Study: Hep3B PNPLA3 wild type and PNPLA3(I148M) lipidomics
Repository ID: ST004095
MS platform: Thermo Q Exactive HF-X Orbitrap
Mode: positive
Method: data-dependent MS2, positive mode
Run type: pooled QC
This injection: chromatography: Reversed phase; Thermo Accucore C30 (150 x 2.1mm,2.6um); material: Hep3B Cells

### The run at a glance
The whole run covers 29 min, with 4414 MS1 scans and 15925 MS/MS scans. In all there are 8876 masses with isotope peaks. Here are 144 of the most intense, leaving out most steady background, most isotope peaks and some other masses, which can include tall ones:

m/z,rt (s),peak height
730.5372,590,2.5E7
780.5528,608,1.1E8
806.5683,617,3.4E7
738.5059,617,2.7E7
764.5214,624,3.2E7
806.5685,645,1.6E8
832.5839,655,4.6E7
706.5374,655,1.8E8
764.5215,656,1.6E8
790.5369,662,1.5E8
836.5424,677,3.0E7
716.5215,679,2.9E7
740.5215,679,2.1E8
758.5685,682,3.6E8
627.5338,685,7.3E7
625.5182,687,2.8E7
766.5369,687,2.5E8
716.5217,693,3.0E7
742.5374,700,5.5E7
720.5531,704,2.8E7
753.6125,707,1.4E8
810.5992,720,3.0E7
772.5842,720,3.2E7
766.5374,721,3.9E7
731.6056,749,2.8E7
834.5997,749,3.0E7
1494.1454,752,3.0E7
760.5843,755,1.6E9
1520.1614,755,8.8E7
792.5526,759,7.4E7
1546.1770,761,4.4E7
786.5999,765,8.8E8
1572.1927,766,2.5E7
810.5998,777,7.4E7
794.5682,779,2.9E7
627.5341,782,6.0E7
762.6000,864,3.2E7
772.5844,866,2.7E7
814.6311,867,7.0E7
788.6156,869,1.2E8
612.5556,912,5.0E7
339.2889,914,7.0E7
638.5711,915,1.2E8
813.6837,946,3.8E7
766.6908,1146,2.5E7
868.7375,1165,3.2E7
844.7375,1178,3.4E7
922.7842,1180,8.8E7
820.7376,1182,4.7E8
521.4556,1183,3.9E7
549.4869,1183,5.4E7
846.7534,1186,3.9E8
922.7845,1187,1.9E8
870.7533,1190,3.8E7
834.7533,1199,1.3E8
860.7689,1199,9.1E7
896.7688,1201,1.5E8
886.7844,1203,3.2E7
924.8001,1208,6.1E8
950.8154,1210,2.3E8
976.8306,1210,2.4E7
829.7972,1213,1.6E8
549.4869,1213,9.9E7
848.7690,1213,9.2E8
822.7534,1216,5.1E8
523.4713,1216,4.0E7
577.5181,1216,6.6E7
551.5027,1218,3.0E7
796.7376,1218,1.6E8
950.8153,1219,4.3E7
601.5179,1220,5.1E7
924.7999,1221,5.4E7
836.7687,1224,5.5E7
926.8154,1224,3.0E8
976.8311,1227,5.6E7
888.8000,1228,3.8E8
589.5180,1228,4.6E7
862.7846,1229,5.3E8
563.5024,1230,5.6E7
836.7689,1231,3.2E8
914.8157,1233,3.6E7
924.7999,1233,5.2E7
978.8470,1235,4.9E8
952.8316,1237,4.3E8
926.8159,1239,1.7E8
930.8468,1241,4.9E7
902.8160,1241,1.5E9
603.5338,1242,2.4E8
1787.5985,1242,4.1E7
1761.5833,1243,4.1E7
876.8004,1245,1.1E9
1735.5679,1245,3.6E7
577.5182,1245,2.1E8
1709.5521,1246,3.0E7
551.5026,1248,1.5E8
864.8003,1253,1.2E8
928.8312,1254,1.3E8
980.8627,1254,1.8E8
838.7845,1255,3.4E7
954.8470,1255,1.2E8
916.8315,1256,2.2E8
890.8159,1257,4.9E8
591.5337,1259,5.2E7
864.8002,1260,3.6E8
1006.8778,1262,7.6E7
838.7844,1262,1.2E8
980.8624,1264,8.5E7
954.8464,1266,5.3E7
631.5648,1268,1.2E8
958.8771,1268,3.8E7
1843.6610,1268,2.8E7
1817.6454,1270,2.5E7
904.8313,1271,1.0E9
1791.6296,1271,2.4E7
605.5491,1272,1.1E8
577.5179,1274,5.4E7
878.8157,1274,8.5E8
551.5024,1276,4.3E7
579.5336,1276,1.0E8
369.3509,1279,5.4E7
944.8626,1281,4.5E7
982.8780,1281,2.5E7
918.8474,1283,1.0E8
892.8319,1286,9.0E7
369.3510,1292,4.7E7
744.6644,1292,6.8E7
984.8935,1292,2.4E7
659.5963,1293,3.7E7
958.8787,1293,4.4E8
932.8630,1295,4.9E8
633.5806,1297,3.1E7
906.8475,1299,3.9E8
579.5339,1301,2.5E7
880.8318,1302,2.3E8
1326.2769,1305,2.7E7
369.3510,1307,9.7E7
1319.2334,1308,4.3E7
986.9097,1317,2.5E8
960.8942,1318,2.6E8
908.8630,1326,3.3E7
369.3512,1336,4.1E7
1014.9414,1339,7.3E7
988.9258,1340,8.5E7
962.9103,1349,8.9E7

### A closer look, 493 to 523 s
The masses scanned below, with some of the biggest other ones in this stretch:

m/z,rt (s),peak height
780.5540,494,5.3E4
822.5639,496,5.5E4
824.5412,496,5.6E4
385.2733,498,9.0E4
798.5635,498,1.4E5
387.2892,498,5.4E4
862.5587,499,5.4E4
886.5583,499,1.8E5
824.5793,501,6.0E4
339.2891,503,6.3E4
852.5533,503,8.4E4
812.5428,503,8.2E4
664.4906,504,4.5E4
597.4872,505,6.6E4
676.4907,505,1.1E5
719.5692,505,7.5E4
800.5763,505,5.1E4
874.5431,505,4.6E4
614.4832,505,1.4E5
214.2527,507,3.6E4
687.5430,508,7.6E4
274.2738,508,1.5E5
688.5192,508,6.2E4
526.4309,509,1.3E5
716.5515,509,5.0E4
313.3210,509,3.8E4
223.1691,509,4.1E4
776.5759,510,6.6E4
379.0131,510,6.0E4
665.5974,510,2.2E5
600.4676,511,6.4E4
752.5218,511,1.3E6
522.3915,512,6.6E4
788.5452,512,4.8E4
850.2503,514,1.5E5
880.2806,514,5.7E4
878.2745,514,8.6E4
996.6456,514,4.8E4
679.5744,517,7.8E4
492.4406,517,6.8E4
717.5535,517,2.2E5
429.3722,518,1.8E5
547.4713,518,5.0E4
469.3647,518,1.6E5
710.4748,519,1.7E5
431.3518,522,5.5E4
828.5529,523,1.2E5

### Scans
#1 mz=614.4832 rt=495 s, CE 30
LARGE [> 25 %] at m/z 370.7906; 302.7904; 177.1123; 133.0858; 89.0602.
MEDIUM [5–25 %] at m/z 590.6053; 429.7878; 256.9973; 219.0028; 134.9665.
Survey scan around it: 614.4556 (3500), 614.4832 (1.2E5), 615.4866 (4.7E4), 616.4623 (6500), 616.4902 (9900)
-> Ion formula probably C31H68NO10+.

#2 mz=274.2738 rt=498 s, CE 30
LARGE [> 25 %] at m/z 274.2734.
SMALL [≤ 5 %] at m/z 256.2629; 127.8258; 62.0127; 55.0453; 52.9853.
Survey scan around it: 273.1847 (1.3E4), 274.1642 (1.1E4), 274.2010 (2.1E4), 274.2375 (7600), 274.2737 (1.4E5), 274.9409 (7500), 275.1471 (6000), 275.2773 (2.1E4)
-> Composition C16H36NO2+; not identified further.

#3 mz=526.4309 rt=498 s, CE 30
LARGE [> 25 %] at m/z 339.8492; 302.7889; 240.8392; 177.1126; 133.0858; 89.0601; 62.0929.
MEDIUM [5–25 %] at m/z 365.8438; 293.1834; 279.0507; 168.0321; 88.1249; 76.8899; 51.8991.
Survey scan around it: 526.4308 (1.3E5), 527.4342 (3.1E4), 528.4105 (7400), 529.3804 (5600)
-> Ion formula probably C27H60NO8+. This spectrum alone may not be enough to confirm it. Some main peaks are unassigned, so the spectrum may be mixed.

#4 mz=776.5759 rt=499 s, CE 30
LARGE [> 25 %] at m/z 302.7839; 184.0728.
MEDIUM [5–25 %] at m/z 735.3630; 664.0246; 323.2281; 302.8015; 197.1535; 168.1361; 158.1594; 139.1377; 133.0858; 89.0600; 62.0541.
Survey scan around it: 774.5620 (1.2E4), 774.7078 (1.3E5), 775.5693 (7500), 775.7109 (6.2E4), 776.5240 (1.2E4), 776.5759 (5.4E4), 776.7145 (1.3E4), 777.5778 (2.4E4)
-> No confident match or formula.

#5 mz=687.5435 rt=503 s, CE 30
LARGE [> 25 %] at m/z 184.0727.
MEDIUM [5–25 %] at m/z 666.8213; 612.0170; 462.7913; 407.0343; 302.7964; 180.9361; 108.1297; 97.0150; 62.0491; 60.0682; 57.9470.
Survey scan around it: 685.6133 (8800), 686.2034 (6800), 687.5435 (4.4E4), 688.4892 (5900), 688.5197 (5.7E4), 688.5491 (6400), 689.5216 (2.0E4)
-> [M+H]+ of SM 33:2;O2, C38H75N2O6P (rule-based lipid annotation).

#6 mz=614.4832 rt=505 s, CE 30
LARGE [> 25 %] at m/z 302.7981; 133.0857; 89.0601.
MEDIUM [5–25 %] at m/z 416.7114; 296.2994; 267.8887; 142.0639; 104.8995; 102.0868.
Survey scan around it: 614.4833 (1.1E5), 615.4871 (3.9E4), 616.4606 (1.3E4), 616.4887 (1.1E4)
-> Ion formula probably C31H68NO10+.

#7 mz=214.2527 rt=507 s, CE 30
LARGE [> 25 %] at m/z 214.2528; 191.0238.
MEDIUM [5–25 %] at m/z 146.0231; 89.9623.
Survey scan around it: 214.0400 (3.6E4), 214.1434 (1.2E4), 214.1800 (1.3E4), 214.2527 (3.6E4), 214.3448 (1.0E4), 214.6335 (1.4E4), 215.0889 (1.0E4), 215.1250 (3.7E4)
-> Ion formula probably C14H32N+. The spectrum may be mixed.

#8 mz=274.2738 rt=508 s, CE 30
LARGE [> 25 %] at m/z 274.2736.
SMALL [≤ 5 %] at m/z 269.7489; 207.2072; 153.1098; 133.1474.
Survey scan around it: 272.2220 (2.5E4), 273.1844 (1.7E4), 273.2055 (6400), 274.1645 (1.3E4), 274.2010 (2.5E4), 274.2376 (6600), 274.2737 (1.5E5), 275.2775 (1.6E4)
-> Composition C16H36NO2+; not identified further. This scan alone may not settle the call.

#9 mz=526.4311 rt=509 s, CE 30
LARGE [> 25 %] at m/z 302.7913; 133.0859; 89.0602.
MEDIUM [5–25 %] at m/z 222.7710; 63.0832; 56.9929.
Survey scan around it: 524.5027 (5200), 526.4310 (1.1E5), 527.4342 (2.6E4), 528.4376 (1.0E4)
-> No annotation.

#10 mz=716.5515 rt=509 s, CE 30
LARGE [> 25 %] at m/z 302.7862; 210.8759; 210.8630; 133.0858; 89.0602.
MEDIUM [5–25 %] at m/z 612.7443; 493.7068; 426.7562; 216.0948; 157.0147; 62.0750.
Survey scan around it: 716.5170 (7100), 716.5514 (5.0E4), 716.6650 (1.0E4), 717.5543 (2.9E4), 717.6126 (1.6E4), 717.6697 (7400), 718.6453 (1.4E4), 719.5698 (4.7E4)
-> Unassigned.

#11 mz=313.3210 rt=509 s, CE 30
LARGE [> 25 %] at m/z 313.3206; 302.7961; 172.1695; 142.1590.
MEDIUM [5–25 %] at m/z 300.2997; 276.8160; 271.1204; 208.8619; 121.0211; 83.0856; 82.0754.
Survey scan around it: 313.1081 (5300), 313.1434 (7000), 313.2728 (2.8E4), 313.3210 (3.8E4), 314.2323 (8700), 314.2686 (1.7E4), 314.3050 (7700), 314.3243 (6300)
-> Ion formula probably C19H41N2O+. This spectrum alone may not be enough to confirm it. Some main peaks are unassigned, so the spectrum may be mixed. The spectrum may be mixed.

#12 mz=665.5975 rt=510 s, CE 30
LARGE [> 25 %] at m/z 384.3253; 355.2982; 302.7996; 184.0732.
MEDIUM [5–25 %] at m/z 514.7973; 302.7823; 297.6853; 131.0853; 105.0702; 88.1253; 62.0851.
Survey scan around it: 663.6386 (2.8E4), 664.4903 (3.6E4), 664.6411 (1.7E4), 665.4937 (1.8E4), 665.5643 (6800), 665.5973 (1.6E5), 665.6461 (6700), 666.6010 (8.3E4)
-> Unassigned.

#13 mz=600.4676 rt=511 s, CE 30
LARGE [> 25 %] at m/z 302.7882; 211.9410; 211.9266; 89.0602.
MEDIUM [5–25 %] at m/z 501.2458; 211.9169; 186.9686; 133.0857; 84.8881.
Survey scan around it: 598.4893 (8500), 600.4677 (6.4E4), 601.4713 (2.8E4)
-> Composition C30H66NO10+; not identified further. Some main peaks are unassigned, so the spectrum may be mixed.

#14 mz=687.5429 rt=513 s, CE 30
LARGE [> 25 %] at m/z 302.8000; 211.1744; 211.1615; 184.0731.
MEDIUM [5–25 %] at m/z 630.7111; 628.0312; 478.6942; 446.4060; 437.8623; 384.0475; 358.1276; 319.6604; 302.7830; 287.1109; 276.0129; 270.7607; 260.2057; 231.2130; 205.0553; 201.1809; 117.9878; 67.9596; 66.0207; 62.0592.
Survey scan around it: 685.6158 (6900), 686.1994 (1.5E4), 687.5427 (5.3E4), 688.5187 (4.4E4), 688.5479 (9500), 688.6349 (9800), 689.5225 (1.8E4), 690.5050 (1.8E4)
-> [M+H]+ of SM 33:2;O2, C38H75N2O6P (rule-based lipid annotation).
Peak formulas, by exact mass:
- 62.0592 = C2H8NO+
- 66.0207 = C3H2N2+•
- 184.0731 = C5H15NO4P+

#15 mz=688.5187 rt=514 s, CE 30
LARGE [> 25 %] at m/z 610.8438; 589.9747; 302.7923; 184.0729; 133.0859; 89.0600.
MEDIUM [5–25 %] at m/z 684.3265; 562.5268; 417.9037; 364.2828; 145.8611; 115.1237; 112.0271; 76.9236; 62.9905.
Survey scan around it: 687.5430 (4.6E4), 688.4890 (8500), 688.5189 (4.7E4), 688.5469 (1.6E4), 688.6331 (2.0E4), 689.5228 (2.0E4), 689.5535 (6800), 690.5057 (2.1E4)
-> Not annotated.

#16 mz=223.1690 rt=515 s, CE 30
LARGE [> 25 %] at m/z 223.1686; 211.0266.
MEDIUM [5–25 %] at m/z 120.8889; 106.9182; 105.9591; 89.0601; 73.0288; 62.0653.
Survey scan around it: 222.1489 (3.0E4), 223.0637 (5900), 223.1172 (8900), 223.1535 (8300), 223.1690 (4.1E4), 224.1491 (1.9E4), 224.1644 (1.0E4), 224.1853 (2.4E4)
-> Unassigned.

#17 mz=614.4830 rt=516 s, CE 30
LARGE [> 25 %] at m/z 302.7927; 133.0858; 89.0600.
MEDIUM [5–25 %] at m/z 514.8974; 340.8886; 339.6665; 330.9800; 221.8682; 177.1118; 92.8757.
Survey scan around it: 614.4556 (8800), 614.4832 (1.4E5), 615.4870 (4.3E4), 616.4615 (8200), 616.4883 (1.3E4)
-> Ion formula probably C31H68NO10+. Some main peaks are unassigned, so the spectrum may be mixed.

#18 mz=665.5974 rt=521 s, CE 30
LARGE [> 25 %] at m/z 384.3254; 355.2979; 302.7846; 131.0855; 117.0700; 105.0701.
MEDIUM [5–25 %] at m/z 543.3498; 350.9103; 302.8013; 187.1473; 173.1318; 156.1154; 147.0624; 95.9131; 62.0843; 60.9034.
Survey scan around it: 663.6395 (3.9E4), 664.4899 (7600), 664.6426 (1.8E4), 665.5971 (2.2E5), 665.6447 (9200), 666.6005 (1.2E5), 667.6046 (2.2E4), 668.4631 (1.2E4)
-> No annotation.

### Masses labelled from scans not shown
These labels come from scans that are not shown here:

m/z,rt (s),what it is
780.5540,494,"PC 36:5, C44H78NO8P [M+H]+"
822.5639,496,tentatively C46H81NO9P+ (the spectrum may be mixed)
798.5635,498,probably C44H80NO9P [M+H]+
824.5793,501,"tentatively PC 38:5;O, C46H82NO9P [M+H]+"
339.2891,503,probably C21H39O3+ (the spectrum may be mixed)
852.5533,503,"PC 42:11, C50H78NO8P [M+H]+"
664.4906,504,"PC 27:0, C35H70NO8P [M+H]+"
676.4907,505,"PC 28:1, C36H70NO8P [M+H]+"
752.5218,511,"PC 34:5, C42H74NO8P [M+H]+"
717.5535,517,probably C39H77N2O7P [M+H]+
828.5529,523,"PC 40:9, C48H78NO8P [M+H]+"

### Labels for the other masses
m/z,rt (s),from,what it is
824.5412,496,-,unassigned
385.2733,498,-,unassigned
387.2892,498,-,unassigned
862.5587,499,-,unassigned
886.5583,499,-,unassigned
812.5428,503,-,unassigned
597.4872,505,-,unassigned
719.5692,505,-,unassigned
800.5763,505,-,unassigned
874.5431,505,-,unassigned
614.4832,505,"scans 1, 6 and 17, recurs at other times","tentatively C31H68NO10+ (perhaps background, or a peak's tail)"
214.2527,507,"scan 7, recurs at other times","tentatively C14H32N+ (the spectrum may be mixed) (perhaps background, or a peak's tail)"
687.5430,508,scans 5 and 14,"SM 33:2;O2, C38H75N2O6P [M+H]+"
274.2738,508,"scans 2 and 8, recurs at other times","probably C16H36NO2+ (perhaps background, or a peak's tail)"
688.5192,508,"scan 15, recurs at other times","unassigned (perhaps background, or a peak's tail)"
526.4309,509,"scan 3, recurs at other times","tentatively C27H60NO8+ (the spectrum may be mixed) (perhaps background, or a peak's tail)"
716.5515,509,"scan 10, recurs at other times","unassigned (perhaps background, or a peak's tail)"
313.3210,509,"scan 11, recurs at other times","tentatively C19H41N2O+ (the spectrum may be mixed) (perhaps background, or a peak's tail)"
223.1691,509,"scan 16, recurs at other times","unassigned (perhaps background, or a peak's tail)"
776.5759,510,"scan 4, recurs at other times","unassigned (perhaps background, or a peak's tail)"
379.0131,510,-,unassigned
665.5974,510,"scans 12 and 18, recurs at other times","unassigned (perhaps background, or a peak's tail)"
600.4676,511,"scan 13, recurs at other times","probably C30H66NO10+ (the spectrum may be mixed) (perhaps background, or a peak's tail)"
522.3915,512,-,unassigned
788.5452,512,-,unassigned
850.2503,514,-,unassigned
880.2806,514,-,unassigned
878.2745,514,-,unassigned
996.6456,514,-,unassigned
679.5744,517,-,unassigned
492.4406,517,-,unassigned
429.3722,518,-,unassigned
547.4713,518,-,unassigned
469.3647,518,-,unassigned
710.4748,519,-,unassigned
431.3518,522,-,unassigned